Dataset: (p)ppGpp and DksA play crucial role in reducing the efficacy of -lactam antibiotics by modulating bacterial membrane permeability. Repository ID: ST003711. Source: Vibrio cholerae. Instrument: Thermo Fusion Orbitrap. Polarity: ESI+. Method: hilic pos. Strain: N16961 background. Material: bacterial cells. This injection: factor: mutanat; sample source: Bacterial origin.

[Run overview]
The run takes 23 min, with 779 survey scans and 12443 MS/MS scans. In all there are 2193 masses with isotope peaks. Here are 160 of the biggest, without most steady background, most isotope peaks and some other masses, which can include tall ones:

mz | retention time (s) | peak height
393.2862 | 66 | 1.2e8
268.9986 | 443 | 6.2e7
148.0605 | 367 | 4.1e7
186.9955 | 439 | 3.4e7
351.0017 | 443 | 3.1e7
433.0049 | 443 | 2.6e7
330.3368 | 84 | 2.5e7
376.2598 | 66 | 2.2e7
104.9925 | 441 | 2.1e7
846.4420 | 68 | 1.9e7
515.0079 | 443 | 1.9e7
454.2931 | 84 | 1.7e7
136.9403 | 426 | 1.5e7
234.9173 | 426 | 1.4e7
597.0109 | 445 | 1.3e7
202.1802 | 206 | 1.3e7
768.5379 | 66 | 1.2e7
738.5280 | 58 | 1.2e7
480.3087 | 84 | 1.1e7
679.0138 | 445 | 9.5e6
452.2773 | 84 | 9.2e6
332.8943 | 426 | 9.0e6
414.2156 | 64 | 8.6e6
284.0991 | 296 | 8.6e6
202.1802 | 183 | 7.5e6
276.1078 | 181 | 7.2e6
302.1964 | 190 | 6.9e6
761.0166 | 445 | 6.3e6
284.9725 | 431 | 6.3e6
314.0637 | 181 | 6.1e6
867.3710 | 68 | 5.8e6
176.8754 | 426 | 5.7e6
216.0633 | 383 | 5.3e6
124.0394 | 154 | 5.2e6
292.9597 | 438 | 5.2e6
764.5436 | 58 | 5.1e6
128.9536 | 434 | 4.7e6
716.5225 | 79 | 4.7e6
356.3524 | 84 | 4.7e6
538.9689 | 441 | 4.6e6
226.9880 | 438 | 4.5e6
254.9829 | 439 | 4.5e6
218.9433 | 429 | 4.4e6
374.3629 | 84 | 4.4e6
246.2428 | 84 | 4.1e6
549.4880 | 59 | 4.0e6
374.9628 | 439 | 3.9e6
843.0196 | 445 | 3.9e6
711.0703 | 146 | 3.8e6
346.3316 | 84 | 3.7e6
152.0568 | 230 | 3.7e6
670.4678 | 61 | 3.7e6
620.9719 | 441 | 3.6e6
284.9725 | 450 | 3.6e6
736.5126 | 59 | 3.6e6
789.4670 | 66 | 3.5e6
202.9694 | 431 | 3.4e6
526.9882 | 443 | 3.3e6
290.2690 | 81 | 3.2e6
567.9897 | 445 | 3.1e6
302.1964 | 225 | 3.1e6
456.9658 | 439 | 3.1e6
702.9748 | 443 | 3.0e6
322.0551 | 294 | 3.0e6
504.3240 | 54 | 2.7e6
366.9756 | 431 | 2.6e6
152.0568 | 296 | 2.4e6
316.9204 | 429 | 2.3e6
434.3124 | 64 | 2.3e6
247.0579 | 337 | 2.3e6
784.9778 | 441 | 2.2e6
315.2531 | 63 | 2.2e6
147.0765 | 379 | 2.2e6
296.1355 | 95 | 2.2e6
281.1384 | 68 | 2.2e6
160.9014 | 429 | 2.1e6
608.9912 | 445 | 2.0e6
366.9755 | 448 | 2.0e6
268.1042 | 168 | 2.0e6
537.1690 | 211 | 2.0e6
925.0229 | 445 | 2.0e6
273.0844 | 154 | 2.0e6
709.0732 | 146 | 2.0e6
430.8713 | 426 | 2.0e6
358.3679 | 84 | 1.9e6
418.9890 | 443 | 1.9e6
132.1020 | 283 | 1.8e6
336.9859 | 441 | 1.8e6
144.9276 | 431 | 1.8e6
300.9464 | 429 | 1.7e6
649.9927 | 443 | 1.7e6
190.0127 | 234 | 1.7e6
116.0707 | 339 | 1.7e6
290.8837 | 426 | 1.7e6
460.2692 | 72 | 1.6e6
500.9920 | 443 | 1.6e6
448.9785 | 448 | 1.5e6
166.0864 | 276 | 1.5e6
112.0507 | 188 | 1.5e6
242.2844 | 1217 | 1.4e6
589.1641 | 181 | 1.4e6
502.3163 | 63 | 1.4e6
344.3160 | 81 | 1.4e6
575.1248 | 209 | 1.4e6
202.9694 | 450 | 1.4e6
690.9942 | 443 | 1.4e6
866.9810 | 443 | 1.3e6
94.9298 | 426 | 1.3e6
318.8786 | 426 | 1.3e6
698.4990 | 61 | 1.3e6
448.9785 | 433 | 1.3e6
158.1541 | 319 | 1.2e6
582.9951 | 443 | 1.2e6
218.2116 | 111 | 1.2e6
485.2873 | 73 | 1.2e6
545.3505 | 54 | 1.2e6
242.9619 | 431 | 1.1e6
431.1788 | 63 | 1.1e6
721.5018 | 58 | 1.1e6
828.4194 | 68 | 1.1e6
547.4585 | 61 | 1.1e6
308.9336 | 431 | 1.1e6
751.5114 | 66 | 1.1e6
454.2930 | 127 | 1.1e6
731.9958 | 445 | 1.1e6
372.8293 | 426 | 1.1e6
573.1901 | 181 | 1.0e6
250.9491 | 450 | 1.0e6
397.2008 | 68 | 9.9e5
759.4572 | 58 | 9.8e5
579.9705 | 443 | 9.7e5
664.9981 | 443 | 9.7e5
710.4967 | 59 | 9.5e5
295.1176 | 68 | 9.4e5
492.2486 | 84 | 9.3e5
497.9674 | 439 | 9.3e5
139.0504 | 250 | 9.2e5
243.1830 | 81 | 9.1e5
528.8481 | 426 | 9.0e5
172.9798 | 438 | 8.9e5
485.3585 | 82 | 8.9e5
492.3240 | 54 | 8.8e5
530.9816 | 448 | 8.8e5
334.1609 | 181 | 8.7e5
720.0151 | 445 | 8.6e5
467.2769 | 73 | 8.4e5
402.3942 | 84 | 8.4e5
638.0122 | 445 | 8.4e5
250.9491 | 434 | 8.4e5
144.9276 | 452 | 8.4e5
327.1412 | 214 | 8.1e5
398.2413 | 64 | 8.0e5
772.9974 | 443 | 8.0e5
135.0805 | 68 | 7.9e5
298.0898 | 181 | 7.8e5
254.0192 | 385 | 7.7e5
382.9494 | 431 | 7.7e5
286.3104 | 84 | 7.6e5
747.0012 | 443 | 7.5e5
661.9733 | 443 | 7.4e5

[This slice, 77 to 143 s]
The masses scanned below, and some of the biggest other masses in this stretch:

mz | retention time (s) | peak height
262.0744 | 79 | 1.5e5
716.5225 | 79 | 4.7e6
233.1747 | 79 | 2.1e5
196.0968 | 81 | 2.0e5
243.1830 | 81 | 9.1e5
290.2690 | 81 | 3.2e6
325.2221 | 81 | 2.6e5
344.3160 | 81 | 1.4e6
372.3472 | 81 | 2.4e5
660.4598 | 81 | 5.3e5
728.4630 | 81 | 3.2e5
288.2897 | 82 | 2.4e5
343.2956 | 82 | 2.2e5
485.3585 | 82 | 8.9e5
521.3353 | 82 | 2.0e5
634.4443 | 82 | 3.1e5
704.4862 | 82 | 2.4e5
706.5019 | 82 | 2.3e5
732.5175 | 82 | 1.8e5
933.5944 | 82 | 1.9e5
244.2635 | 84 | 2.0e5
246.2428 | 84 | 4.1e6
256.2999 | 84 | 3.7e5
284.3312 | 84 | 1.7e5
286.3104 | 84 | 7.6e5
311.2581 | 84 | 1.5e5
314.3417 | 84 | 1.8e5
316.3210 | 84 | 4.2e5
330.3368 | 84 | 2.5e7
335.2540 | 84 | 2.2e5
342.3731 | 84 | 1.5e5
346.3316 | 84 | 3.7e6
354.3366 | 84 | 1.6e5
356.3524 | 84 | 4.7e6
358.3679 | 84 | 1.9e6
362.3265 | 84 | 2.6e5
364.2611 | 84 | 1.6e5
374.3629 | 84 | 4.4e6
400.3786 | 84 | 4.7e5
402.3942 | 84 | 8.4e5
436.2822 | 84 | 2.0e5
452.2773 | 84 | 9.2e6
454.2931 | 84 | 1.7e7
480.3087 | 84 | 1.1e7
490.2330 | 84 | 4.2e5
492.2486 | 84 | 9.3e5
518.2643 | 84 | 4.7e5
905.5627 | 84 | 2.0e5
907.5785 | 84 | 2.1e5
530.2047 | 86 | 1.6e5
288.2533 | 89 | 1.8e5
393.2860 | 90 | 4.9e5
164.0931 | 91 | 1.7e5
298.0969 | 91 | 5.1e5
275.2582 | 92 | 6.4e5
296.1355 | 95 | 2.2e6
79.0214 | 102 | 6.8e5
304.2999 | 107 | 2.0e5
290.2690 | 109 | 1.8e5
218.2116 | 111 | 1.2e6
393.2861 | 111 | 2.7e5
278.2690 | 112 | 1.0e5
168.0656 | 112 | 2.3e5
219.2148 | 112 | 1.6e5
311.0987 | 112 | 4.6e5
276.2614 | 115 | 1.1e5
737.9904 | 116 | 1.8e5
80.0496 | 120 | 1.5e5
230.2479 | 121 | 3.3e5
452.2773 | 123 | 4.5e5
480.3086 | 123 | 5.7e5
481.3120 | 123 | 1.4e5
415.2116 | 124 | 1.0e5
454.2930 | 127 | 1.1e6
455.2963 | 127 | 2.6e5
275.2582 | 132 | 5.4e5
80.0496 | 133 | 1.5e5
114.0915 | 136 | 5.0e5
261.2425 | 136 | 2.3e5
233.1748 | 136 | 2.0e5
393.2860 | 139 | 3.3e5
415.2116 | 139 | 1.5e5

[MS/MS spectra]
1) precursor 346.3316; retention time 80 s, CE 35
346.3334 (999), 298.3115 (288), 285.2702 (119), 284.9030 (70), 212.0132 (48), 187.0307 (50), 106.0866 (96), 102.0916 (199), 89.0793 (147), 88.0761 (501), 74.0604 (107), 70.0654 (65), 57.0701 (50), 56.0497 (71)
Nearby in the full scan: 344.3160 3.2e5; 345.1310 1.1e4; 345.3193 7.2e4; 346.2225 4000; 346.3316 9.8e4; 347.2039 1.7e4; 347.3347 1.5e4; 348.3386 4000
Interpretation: Best ion formula, uncertain: C20H44NO3+. (p = 0.78).
Peak assignments: m/z 56.0497 C3H6N+; m/z 57.0701 C4H9+; m/z 70.0654 C4H8N+; m/z 74.0604 C3H8NO+; m/z 88.0761 C4H10NO+; m/z 102.0916 C5H12NO+; m/z 106.0866 C4H12NO2+; m/z 298.3115 C19H40NO+ loss of CH4O2; m/z 346.3334 C20H44NO3+ (precursor)

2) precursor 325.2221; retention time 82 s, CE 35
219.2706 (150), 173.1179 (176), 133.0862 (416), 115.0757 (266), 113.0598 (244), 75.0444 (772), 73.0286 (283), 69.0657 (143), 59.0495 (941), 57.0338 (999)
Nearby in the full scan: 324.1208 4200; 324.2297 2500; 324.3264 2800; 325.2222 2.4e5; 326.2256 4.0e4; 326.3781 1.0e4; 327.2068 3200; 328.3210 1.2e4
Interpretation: Ion C15H33O7+, likely [M+H]+ of C15H32O7; structure open. (p = 0.89).
Ranked candidates for C15H32O7 [M+H]+: CC(O)COCC(COCC(C)OCC(C)O)OCC(C)O (0.12); CC(O)COC(C)COCC(O)COC(C)COC(C)CO (0.05); none of these (0.83)
Peak assignments: m/z 57.0338 C3H5O+; m/z 59.0495 C3H7O+; m/z 73.0286 C3H5O2+; m/z 75.0444 C3H7O2+; m/z 113.0598 C6H9O2+; m/z 115.0757 C6H11O2+; m/z 133.0862 C6H13O3+; m/z 173.1179 C9H17O3+

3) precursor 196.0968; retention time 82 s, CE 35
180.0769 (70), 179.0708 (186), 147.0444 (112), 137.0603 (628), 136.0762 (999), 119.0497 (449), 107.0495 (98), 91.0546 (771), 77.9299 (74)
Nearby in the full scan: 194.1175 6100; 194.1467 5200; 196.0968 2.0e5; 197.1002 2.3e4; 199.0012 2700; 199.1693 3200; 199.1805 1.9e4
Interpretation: Putatively Tyrosine methyl ester (C10H13NO3, [M+H]+): COC(=O)C(N)Cc1ccc(O)cc1 No standard was run, so an isomer is possible. Compound class: Organic acids and derivatives > Carboxylic acids and derivatives.
Peak assignments: m/z 91.0546 C7H7+ benzyl/tropylium; m/z 107.0495 C7H7O+ hydroxybenzyl; m/z 119.0497 C8H7O+ loss of C2H7NO2; m/z 136.0762 C8H10NO+ tyrosine immonium; m/z 137.0603 C8H9O2+ loss of C2H5NO; m/z 147.0444 C9H7O2+; m/z 179.0708 C10H11O3+ loss of NH3

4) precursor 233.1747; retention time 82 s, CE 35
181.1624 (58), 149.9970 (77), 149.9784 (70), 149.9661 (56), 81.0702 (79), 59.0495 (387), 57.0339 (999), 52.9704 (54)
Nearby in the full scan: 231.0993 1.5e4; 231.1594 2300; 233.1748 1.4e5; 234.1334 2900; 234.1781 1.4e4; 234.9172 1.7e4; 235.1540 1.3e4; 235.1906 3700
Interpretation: Best ion formula, uncertain: C12H25O4+. (p = 0.86).
Peak assignments: m/z 57.0339 C3H5O+; m/z 59.0495 C3H7O+; m/z 81.0702 C6H9+

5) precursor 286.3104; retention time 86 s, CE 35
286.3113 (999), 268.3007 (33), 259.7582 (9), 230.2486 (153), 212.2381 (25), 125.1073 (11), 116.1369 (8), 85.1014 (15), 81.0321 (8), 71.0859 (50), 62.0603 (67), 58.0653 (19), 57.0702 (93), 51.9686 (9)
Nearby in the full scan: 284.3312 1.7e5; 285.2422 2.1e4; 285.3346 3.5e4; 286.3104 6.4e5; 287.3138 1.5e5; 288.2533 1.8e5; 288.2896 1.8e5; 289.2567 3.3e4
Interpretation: Ion C18H40NO+, likely [M+H]+ of C18H39NO; structure open. (p = 0.90). Likely class: Organonitrogen compounds.
Peak assignments: m/z 57.0702 C4H9+; m/z 58.0653 C3H8N+; m/z 62.0603 C2H8NO+; m/z 71.0859 C5H11+; m/z 85.1014 C6H13+; m/z 212.2381 C14H30N+ loss of C4H10O; m/z 230.2486 C14H32NO+ loss of C4H8; m/z 268.3007 C18H38N+ loss of H2O; m/z 286.3113 C18H40NO+ (precursor)

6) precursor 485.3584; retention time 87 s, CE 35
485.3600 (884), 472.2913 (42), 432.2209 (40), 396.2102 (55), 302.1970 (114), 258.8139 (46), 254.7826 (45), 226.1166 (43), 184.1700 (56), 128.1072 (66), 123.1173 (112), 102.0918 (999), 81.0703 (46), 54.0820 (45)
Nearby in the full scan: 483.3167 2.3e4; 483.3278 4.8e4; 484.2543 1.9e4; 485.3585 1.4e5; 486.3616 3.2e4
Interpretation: [M+H]+ of C26H48N2O6, probably CC1(C)CC(OC(=O)CCC(=O)OC2CC(C)(C)N(CCO)C(C)(C)C2)CC(C)(C)N1CCO. (p = 0.70).
Ranked candidates for C26H48N2O6 [M+H]+: CC1(C)CC(OC(=O)CCC(=O)OC2CC(C)(C)N(CCO)C(C)(C)C2)CC(C)(C)N1CCO (0.70); CCON1C(C)(C)CC(OC(=O)CCC(=O)OC2CC(C)(C)N(OCC)C(C)(C)C2)CC1(C)C (0.04); none of these (0.26)
Peak assignments: m/z 81.0703 C6H9+; m/z 102.0918 C5H12NO+; m/z 123.1173 C9H15+; m/z 128.1072 C7H14NO+; m/z 184.1700 C11H22NO+ from *C1CC(C)(C)N(CCO)C(C)(C)C1; m/z 302.1970 C15H28NO5+ from *OC(=O)CCC(=O)OC1CC(C)(C)N(CCO)C(C)(C)C1; m/z 485.3600 C26H49N2O6+ (precursor)

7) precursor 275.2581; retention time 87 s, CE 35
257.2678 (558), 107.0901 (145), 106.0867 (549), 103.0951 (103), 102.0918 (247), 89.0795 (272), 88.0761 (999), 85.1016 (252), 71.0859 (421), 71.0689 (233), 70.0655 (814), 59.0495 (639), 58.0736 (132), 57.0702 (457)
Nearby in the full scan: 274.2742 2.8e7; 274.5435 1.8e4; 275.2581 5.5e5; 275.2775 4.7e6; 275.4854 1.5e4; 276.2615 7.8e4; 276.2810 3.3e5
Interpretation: Formula: undetermined. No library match. The spectrum may be mixed.

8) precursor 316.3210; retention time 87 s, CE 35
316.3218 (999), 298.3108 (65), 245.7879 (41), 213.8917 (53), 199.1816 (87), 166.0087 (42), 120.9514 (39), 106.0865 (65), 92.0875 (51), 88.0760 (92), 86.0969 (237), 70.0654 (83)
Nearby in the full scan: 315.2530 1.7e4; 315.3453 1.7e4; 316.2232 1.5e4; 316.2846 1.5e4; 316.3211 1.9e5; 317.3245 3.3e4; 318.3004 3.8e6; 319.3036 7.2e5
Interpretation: Ion formula C19H42NO2+; adduct and structure open. (p = 0.97).
Peak assignments: m/z 298.3108 C19H40NO+ loss of H2O; m/z 316.3218 C19H42NO2+ (precursor)

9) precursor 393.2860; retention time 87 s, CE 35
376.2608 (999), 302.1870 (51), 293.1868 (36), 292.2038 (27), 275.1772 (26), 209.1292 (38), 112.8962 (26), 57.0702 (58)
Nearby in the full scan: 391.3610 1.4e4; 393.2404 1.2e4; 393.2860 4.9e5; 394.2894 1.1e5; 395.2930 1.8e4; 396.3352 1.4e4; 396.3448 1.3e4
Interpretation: Tentatively CC(C)(C)C(=O)Nc1cc(NC(=O)C(C)(C)C)cc(NC(=O)C(C)(C)C)c1 or a related isomer (C21H33N3O3, [M+NH4]+). (p = 0.51). Likely class: Benzene and substituted derivatives.
Ranked candidates for C21H33N3O3 [M+NH4]+: CC(C)(C)C(=O)Nc1cc(NC(=O)C(C)(C)C)cc(NC(=O)C(C)(C)C)c1 (0.36); none of these (0.64)
Peak assignments: m/z 57.0702 C4H9+; m/z 376.2608 C21H34N3O3+ loss of NH3

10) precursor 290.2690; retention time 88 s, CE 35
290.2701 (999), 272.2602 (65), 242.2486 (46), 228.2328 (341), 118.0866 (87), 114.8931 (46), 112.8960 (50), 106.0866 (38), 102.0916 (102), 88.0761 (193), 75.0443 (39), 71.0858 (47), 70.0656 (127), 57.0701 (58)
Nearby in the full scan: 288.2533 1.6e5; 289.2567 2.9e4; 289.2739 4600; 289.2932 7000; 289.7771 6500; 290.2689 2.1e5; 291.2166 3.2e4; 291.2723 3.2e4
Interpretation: Tentatively 2-[decyl-[2-(2-hydroxyethoxy)ethyl]amino]ethanol, CCCCCCCCCCN(CCO)CCOCCO or a related isomer (C16H35NO3, [M+H]+). (p = 0.65). Likely class: Organonitrogen compounds.
Peak assignments: m/z 57.0701 C4H9+; m/z 70.0656 C4H8N+; m/z 71.0858 C5H11+; m/z 75.0443 C3H7O2+; m/z 88.0761 C4H10NO+; m/z 102.0916 C5H12NO+; m/z 106.0866 C4H12NO2+; m/z 118.0866 C5H12NO2+; m/z 228.2328 C14H30NO+ loss of C2H6O2; m/z 242.2486 C15H32NO+ loss of CH4O2; m/z 272.2602 C16H34NO2+ loss of H2O; m/z 290.2701 C16H36NO3+ (precursor)

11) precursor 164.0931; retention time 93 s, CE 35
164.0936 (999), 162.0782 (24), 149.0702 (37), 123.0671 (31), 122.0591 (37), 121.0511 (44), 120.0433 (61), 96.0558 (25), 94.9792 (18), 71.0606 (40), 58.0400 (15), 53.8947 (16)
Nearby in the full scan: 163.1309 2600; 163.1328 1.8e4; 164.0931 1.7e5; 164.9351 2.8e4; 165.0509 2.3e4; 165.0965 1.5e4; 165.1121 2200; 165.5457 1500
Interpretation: [M+H]+ of 6-dimethylaminopurine (C7H9N5); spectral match. CN(C)c1ncnc2nc[nH]c12. Class: Imidazopyrimidines.
Peak assignments: m/z 71.0606 C3H7N2+ loss of C4H3N3; m/z 96.0558 C4H6N3+ loss of C3H4N2; m/z 120.0433 C5H4N4+•; m/z 121.0511 C5H5N4+ loss of C2H5N; m/z 122.0591 C5H6N4+•; m/z 123.0671 C5H7N4+ loss of C2H3N; m/z 149.0702 C6H7N5+•; m/z 164.0936 C7H10N5+ (precursor)

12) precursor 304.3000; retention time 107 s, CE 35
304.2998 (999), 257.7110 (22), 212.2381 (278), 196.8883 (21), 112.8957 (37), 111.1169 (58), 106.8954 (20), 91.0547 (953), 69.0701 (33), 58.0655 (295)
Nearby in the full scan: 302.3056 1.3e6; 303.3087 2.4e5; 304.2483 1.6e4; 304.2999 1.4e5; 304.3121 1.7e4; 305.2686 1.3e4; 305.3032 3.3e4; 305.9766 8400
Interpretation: Ion formula C21H38N+; adduct and structure open. (p = 1.00). Likely class: Benzene and substituted derivatives.
Peak assignments: m/z 58.0655 C3H8N+; m/z 91.0547 C7H7+; m/z 111.1169 C8H15+; m/z 212.2381 C14H30N+ loss of C7H8; m/z 304.2998 C21H38N+ (precursor)

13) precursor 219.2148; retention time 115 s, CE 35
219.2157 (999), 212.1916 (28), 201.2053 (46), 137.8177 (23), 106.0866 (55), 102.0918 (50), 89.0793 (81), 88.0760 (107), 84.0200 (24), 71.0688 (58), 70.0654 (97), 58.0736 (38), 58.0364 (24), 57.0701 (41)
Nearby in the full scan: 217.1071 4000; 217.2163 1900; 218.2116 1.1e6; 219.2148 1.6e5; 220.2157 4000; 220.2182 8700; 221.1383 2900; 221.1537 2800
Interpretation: [M+H]+ of C12H27NO2; best candidate, uncertain: 2-[2-hydroxyethyl(octyl)amino]ethanol, CCCCCCCCN(CCO)CCO. (p = 0.54) Likely class: Organonitrogen compounds. What was isolated is the M+1 isotope of that ion.

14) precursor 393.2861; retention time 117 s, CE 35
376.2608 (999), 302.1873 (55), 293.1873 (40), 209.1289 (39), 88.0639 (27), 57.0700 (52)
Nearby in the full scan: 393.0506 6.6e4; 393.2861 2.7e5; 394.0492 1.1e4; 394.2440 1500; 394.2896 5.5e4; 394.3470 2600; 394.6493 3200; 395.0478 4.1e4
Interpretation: [M+NH4]+ of C21H33N3O3; best candidate, uncertain: CC(C)(C)C(=O)Nc1cc(NC(=O)C(C)(C)C)cc(NC(=O)C(C)(C)C)c1. (p = 0.64). Likely class: Benzene and substituted derivatives.
Ranked candidates for C21H33N3O3 [M+NH4]+: CC(C)(C)C(=O)Nc1cc(NC(=O)C(C)(C)C)cc(NC(=O)C(C)(C)C)c1 (0.64); N-[3,5-bis(2-methylbutanoylamino)phenyl]-2-methylbutanamide, CCC(C)C(=O)Nc1cc(NC(=O)C(C)CC)cc(NC(=O)C(C)CC)c1 (0.05); none of these (0.31)
Peak assignments: m/z 57.0700 C4H9+; m/z 376.2608 C21H34N3O3+ loss of NH3

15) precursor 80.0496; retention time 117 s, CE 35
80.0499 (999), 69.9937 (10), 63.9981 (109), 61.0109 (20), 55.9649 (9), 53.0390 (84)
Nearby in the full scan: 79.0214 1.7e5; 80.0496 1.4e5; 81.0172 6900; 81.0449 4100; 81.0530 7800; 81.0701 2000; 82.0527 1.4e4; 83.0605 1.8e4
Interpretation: Best ion formula, uncertain: C5H6N+.

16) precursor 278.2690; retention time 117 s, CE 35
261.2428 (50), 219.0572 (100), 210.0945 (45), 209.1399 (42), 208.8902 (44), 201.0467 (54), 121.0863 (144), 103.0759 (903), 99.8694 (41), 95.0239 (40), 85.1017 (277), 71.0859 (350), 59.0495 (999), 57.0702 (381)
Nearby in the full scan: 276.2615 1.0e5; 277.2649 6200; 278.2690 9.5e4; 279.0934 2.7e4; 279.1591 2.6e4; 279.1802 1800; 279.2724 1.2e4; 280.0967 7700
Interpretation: Tentatively 1-[2-(2-methoxyethoxy)ethoxy]decane, CCCCCCCCCCOCCOCCOC or a related isomer (C15H32O3, [M+NH4]+). (p = 0.52). Likely class: Organooxygen compounds.
Peak assignments: m/z 57.0702 C4H9+; m/z 59.0495 C3H7O+; m/z 71.0859 C5H11+; m/z 85.1017 C6H13+; m/z 103.0759 C5H11O2+; m/z 121.0863 C5H13O3+; m/z 261.2428 C15H33O3+ loss of NH3

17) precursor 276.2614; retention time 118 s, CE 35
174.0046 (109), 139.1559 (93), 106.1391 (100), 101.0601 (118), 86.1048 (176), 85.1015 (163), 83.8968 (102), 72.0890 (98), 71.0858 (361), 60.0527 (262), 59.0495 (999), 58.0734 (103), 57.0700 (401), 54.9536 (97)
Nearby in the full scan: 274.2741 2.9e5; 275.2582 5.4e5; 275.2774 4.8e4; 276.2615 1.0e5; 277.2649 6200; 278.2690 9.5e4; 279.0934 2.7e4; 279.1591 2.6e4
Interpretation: Ion C16H35O3+, likely [M+H]+ of C16H34O3; structure open. What was isolated is the M+1 isotope of that ion. (p = 0.89)

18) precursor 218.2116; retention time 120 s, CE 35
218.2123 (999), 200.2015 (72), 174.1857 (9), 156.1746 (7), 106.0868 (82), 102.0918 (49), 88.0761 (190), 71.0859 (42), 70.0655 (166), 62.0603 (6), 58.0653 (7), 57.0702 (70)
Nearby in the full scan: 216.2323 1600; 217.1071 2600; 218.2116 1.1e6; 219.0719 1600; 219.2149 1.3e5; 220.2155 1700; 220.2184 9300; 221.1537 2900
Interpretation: [M+H]+ of C12H27NO2; best candidate, uncertain: 2-[2-hydroxyethyl(octyl)amino]ethanol, CCCCCCCCN(CCO)CCO. (p = 0.60). Likely class: Organonitrogen compounds.
Ranked candidates: 2-[2-hydroxyethyl(octyl)amino]ethanol, CCCCCCCCN(CCO)CCO as [M+H]+ (0.60); Dodecanoic acid, CCCCCCCCCCCC(=O)O as [M+NH4]+ (0.07); none of these (0.33)
Peak assignments: m/z 57.0702 C4H9+; m/z 70.0655 C4H8N+; m/z 71.0859 C5H11+; m/z 88.0761 C4H10NO+; m/z 102.0918 C5H12NO+; m/z 106.0868 C4H12NO2+; m/z 174.1857 C10H24NO+ loss of C2H4O; m/z 200.2015 C12H26NO+ loss of H2O; m/z 218.2123 C12H28NO2+ (precursor)

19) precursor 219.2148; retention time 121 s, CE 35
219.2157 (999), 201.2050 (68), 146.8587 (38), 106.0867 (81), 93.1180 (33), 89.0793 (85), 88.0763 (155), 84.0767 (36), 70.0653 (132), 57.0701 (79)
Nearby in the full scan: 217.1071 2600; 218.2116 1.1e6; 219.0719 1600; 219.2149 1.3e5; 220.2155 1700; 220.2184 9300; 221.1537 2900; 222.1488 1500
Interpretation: [M+H]+ of C12H27NO2; best candidate, uncertain: 2-[2-hydroxyethyl(octyl)amino]ethanol, CCCCCCCCN(CCO)CCO. (p = 0.54) Likely class: Organonitrogen compounds. What was isolated is the M+1 isotope of that ion.

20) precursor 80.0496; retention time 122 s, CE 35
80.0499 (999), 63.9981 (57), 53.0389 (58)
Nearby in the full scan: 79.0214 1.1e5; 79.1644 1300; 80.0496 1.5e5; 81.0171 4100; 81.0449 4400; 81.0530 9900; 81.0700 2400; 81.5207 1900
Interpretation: Best ion formula, uncertain: C5H6N+. (p = 0.87).
Peak assignments: m/z 53.0389 C4H5+ loss of HCN; m/z 80.0499 C5H6N+ (precursor)

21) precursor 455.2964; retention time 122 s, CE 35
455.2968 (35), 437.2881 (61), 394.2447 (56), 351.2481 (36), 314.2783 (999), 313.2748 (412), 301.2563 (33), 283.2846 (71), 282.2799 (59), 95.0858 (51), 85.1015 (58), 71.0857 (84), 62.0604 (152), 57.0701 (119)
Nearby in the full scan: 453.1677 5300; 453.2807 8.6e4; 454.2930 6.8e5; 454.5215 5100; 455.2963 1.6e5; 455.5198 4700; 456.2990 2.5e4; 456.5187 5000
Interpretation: Ion formula C21H45NO7P+; adduct and structure open. What was isolated is the M+1 isotope of that ion.

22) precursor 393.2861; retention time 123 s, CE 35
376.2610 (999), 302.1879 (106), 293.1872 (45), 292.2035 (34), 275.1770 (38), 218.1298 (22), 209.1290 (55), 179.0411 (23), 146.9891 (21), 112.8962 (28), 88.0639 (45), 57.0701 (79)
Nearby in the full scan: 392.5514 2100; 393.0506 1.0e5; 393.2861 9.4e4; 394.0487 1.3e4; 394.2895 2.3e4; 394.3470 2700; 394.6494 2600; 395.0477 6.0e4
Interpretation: Tentatively CC(C)(C)C(=O)Nc1cc(NC(=O)C(C)(C)C)cc(NC(=O)C(C)(C)C)c1 or a related isomer (C21H33N3O3, [M+NH4]+). (p = 0.51) Likely class: Benzene and substituted derivatives. The spectrum may be mixed.
Ranked candidates for C21H33N3O3 [M+NH4]+: CC(C)(C)C(=O)Nc1cc(NC(=O)C(C)(C)C)cc(NC(=O)C(C)(C)C)c1 (0.36); none of these (0.64)
Peak assignments: m/z 57.0701 C4H9+; m/z 209.1290 C11H17N2O2+; m/z 293.1872 C16H25N2O3+; m/z 302.1879 C19H26O3+•; m/z 376.2610 C21H34N3O3+ loss of NH3

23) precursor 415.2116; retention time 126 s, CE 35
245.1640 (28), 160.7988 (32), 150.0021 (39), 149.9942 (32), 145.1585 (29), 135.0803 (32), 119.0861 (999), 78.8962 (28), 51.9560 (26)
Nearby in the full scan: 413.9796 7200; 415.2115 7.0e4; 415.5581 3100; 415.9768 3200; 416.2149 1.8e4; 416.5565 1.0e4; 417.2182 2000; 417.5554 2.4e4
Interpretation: Best ion formula, uncertain: C24H31O6+. (p = 0.75).
Ranked candidates: Dimethyldibenzylidene sorbitol, Cc1ccc(C2OC3COC(c4ccc(C)c(C)c4)OC3C(C(O)CO)O2)cc1C as [M+H]+ (0.20); Schizandrin, COc1cc2c(c(OC)c1OC)-c1c(cc(OC)c(OC)c1OC)CC(C)(O)C(C)C2 as [M+H-H2O]+ (0.08); CCc1ccc(C2OC3COC(c4ccc(CC)cc4)OC3C(C(O)CO)O2)cc1 as [M+H]+ (0.05); none of these (0.67)
Peak assignments: m/z 119.0861 C9H11+

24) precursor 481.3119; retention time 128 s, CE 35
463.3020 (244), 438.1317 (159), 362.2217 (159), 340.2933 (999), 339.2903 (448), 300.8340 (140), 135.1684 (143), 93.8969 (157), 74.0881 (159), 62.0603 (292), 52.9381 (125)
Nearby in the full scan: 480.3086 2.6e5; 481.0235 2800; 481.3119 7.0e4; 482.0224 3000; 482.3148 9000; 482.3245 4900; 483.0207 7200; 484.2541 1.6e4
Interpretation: Ion formula C23H47NO7P+; adduct and structure open. What was isolated is the M+1 isotope of that ion.

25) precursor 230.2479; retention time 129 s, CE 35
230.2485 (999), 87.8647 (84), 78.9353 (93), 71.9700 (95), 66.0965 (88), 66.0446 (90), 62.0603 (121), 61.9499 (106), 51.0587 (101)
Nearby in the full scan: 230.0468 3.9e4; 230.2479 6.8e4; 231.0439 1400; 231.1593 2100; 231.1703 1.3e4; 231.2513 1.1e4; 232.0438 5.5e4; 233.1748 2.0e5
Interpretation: Ion C14H32NO+, likely [M+H]+ of C14H31NO; structure open.

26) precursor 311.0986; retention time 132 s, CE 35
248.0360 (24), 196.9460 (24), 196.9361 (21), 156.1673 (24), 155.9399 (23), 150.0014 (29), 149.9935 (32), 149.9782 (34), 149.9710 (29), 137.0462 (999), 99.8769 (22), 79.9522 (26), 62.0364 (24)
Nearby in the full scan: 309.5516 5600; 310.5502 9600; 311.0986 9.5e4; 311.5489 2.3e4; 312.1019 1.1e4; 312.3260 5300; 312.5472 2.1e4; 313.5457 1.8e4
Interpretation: Ion C12H15N4O6+, likely [M+H]+ of C12H14N4O6; structure open. (p = 0.93). Likely class: Purine nucleosides. A better scan would help confirm this.
Ranked candidates for C12H14N4O6 [M+H]+: CC(=O)OCC1OC(n2cnc3c(=O)[nH]cnc32)C(O)C1O (0.25); none of these (0.75)
Peak assignments: m/z 137.0462 C5H5N4O+

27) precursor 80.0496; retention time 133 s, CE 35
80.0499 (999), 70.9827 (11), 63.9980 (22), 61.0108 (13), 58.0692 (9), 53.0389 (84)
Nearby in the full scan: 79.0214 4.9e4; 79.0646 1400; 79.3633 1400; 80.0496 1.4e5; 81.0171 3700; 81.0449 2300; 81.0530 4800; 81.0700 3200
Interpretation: Best ion formula, uncertain: C5H6N+. (p = 0.73).
Peak assignments: m/z 53.0389 C4H5+ loss of HCN; m/z 80.0499 C5H6N+ (precursor)

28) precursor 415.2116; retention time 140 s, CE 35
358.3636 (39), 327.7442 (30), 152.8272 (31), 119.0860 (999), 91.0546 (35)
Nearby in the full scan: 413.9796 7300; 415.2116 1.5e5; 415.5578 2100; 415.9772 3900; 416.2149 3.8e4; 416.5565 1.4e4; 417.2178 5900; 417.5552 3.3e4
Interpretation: Ion formula C24H31O6+; adduct and structure open. (p = 0.95).
Peak assignments: m/z 119.0860 C9H11+

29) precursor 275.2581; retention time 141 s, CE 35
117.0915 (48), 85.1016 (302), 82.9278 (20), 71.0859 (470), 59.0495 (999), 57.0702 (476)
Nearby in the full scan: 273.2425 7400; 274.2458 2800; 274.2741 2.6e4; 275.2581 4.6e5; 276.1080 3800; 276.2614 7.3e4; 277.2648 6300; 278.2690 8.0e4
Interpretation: Ion C16H35O3+, likely [M+H]+ of C16H34O3; structure open. (p = 0.98).
Ranked candidates for C16H34O3 [M+H]+: 1-(1-decoxypropan-2-yloxy)propan-2-ol, CCCCCCCCCCOCC(C)OCC(C)O (0.11); CC(C)CCCC(C)CCOCC(C)OCC(C)O (in silico) (0.08); none of these (0.81)
Peak assignments: m/z 57.0702 C4H9+; m/z 59.0495 C3H7O+; m/z 71.0859 C5H11+; m/z 85.1016 C6H13+; m/z 117.0915 C6H13O2+

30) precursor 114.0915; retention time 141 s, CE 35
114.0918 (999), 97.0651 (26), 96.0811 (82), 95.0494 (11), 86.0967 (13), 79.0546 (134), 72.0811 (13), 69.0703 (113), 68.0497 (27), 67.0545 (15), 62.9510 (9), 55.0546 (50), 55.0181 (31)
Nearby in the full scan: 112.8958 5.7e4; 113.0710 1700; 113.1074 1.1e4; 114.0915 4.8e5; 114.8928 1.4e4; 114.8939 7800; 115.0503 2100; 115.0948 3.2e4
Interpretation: Ion formula C6H12NO+; adduct and structure open. (p = 1.00).
Peak assignments: m/z 55.0181 C3H3O+ loss of C3H9N; m/z 55.0546 C4H7+ loss of C2H5NO; m/z 67.0545 C5H7+ loss of CH5NO; m/z 68.0497 C4H6N+ loss of C2H6O; m/z 69.0703 C5H9+ loss of CH3NO; m/z 72.0811 C4H10N+ loss of C2H2O; m/z 79.0546 C6H7+ loss of H2O + NH3; m/z 86.0967 C5H12N+ loss of CO; m/z 96.0811 C6H10N+ loss of H2O; m/z 97.0651 C6H9O+ loss of NH3; m/z 114.0918 C6H12NO+ (precursor)

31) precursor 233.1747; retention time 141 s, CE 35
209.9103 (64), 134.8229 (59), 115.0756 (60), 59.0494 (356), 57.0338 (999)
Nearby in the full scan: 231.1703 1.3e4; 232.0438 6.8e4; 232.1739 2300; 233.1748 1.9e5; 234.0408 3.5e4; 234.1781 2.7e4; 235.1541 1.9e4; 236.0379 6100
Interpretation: Ion C12H25O4+, likely [M+H]+ of C12H24O4; structure open. (p = 0.92).
Peak assignments: m/z 57.0338 C3H5O+; m/z 59.0494 C3H7O+; m/z 115.0756 C6H11O2+

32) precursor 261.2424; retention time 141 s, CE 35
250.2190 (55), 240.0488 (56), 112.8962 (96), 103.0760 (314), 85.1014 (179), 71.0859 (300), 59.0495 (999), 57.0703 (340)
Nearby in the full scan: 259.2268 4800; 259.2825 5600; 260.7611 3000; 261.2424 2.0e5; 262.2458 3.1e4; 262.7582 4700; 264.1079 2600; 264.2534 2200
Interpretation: Ion C15H33O3+, likely [M+H]+ of C15H32O3; structure open. (p = 0.97). Likely class: Organooxygen compounds.
Ranked candidates for C15H32O3 [M+H]+: 1-[2-(2-methoxyethoxy)ethoxy]decane, CCCCCCCCCCOCCOCCOC (0.45); none of these (0.55)
Peak assignments: m/z 57.0703 C4H9+; m/z 59.0495 C3H7O+; m/z 71.0859 C5H11+; m/z 85.1014 C6H13+; m/z 103.0760 C5H11O2+

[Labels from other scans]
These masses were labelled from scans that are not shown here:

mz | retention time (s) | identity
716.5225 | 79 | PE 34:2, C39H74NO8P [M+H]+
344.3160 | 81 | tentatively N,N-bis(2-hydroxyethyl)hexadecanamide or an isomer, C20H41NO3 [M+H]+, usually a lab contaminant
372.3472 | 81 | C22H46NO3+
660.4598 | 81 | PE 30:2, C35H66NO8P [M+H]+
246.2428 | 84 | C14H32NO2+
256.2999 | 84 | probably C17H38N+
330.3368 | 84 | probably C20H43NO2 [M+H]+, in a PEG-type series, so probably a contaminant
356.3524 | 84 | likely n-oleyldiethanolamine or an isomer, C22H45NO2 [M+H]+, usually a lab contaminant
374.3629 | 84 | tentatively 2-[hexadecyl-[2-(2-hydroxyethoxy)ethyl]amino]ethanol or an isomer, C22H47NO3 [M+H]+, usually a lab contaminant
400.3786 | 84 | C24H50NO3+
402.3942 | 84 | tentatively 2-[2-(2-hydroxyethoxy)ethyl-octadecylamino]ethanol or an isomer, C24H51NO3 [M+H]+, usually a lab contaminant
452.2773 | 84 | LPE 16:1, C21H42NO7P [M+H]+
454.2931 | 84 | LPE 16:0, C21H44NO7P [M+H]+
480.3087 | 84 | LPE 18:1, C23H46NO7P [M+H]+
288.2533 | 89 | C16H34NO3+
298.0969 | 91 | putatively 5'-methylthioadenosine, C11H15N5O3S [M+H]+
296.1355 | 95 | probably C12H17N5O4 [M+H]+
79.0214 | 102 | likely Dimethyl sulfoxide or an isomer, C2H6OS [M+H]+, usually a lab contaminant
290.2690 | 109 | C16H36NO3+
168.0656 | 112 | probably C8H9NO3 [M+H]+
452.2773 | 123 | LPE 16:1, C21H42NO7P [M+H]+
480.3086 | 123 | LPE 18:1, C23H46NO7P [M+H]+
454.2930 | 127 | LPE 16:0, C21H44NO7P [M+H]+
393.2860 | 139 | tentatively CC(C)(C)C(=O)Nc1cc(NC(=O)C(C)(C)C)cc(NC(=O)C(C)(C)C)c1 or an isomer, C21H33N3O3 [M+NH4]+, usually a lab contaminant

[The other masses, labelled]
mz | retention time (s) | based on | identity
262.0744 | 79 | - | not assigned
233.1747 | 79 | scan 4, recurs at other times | tentatively C12H25O4+ (perhaps background, or a peak's tail)
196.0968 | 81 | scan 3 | putatively Tyrosine methyl ester, C10H13NO3 [M+H]+
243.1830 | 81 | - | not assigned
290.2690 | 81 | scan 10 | tentatively 2-[decyl-[2-(2-hydroxyethoxy)ethyl]amino]ethanol or an isomer, C16H35NO3 [M+H]+, usually a lab contaminant
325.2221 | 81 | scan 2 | probably C15H32O7 [M+H]+
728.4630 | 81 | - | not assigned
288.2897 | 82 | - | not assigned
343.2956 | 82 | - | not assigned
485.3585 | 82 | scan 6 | likely CC1(C)CC(OC(=O)CCC(=O)OC2CC(C)(C)N(CCO)C(C)(C)C2)CC(C)(C)N1CCO, C26H48N2O6 [M+H]+, usually a lab contaminant
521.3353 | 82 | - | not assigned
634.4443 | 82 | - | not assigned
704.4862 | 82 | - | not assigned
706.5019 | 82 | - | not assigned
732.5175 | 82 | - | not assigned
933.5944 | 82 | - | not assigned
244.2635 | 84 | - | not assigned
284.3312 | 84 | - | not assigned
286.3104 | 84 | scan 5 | probably C18H39NO [M+H]+, in a PEG-type series, so probably a contaminant
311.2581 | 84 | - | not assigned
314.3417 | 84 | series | probably a PEG-type polymer or detergent, one of a series with steps of C2H4O
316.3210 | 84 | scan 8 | C19H42NO2+
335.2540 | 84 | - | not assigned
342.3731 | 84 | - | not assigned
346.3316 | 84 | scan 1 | tentatively C20H44NO3+
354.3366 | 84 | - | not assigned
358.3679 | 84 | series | probably a PEG-type polymer or detergent, one of a series with steps of C2H4O
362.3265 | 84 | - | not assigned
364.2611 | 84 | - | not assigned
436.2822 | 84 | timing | probably [M+H-H2O]+ of the molecule that gives 454.2931 (LPE 16:0)
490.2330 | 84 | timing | probably [M+K]+ of the molecule that gives 452.2773 (LPE 16:1)
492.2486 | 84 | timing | probably [M+K]+ of the molecule that gives 454.2931 (LPE 16:0)
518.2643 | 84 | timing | probably [M+K]+ of the molecule that gives 480.3087 (LPE 18:1)
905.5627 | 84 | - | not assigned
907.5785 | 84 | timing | probably [2M+H]+ of the molecule that gives 454.2931 (LPE 16:0)
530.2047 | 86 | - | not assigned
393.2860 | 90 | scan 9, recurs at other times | tentatively CC(C)(C)C(=O)Nc1cc(NC(=O)C(C)(C)C)cc(NC(=O)C(C)(C)C)c1 or an isomer, C21H33N3O3 [M+NH4]+, usually a lab contaminant (perhaps background, or a peak's tail)
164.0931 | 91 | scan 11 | putatively 6-dimethylaminopurine, C7H9N5 [M+H]+
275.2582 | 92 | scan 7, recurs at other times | not assigned (perhaps background, or a peak's tail)
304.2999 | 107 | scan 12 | C21H38N+
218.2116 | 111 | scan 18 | tentatively 2-[2-hydroxyethyl(octyl)amino]ethanol, C12H27NO2 [M+H]+, usually a lab contaminant
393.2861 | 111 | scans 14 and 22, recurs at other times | tentatively CC(C)(C)C(=O)Nc1cc(NC(=O)C(C)(C)C)cc(NC(=O)C(C)(C)C)c1, C21H33N3O3 [M+NH4]+, usually a lab contaminant (perhaps background, or a peak's tail)
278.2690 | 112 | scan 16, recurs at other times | tentatively 1-[2-(2-methoxyethoxy)ethoxy]decane or an isomer, C15H32O3 [M+NH4]+, usually a lab contaminant (perhaps background, or a peak's tail)
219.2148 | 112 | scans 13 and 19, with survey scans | probably an isotope peak of 218.2116
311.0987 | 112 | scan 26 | probably C12H14N4O6 [M+H]+
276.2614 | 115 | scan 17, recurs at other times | perhaps an isotope peak of C16H35O3+ (perhaps background, or a peak's tail)
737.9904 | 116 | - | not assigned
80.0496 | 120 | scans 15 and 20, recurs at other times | tentatively C5H6N+ (perhaps background, or a peak's tail)
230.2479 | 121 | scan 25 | probably C14H31NO [M+H]+
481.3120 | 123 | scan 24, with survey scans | probably an isotope peak of 480.3086
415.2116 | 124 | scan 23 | tentatively C24H31O6+
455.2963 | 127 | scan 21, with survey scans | probably an isotope peak of 454.2930
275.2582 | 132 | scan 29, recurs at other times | probably C16H34O3 [M+H]+ (perhaps background, or a peak's tail)
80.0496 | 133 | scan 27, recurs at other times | tentatively C5H6N+ (perhaps background, or a peak's tail)
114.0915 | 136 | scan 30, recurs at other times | C6H12NO+ (perhaps background, or a peak's tail)
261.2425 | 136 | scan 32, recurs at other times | probably C15H32O3 [M+H]+ (perhaps background, or a peak's tail)
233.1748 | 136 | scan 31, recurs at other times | probably C12H24O4 [M+H]+ (perhaps background, or a peak's tail)
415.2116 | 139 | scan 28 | C24H31O6+

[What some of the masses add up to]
- At 84 s, 4 masses probably come from one molecule, LPE 16:0 (C21H44NO7P): 454.2931 [M+H]+, 492.2486 [M+K]+, 436.2822 [M+H-H2O]+ and 907.5785 [2M+H]+.
- At 84 s, 2 masses probably come from one molecule, LPE 18:1 (C23H46NO7P): 480.3087 [M+H]+ and 518.2643 [M+K]+.
- At 84 s, 2 masses probably come from one molecule, LPE 16:1 (C21H42NO7P): 452.2773 [M+H]+ and 490.2330 [M+K]+.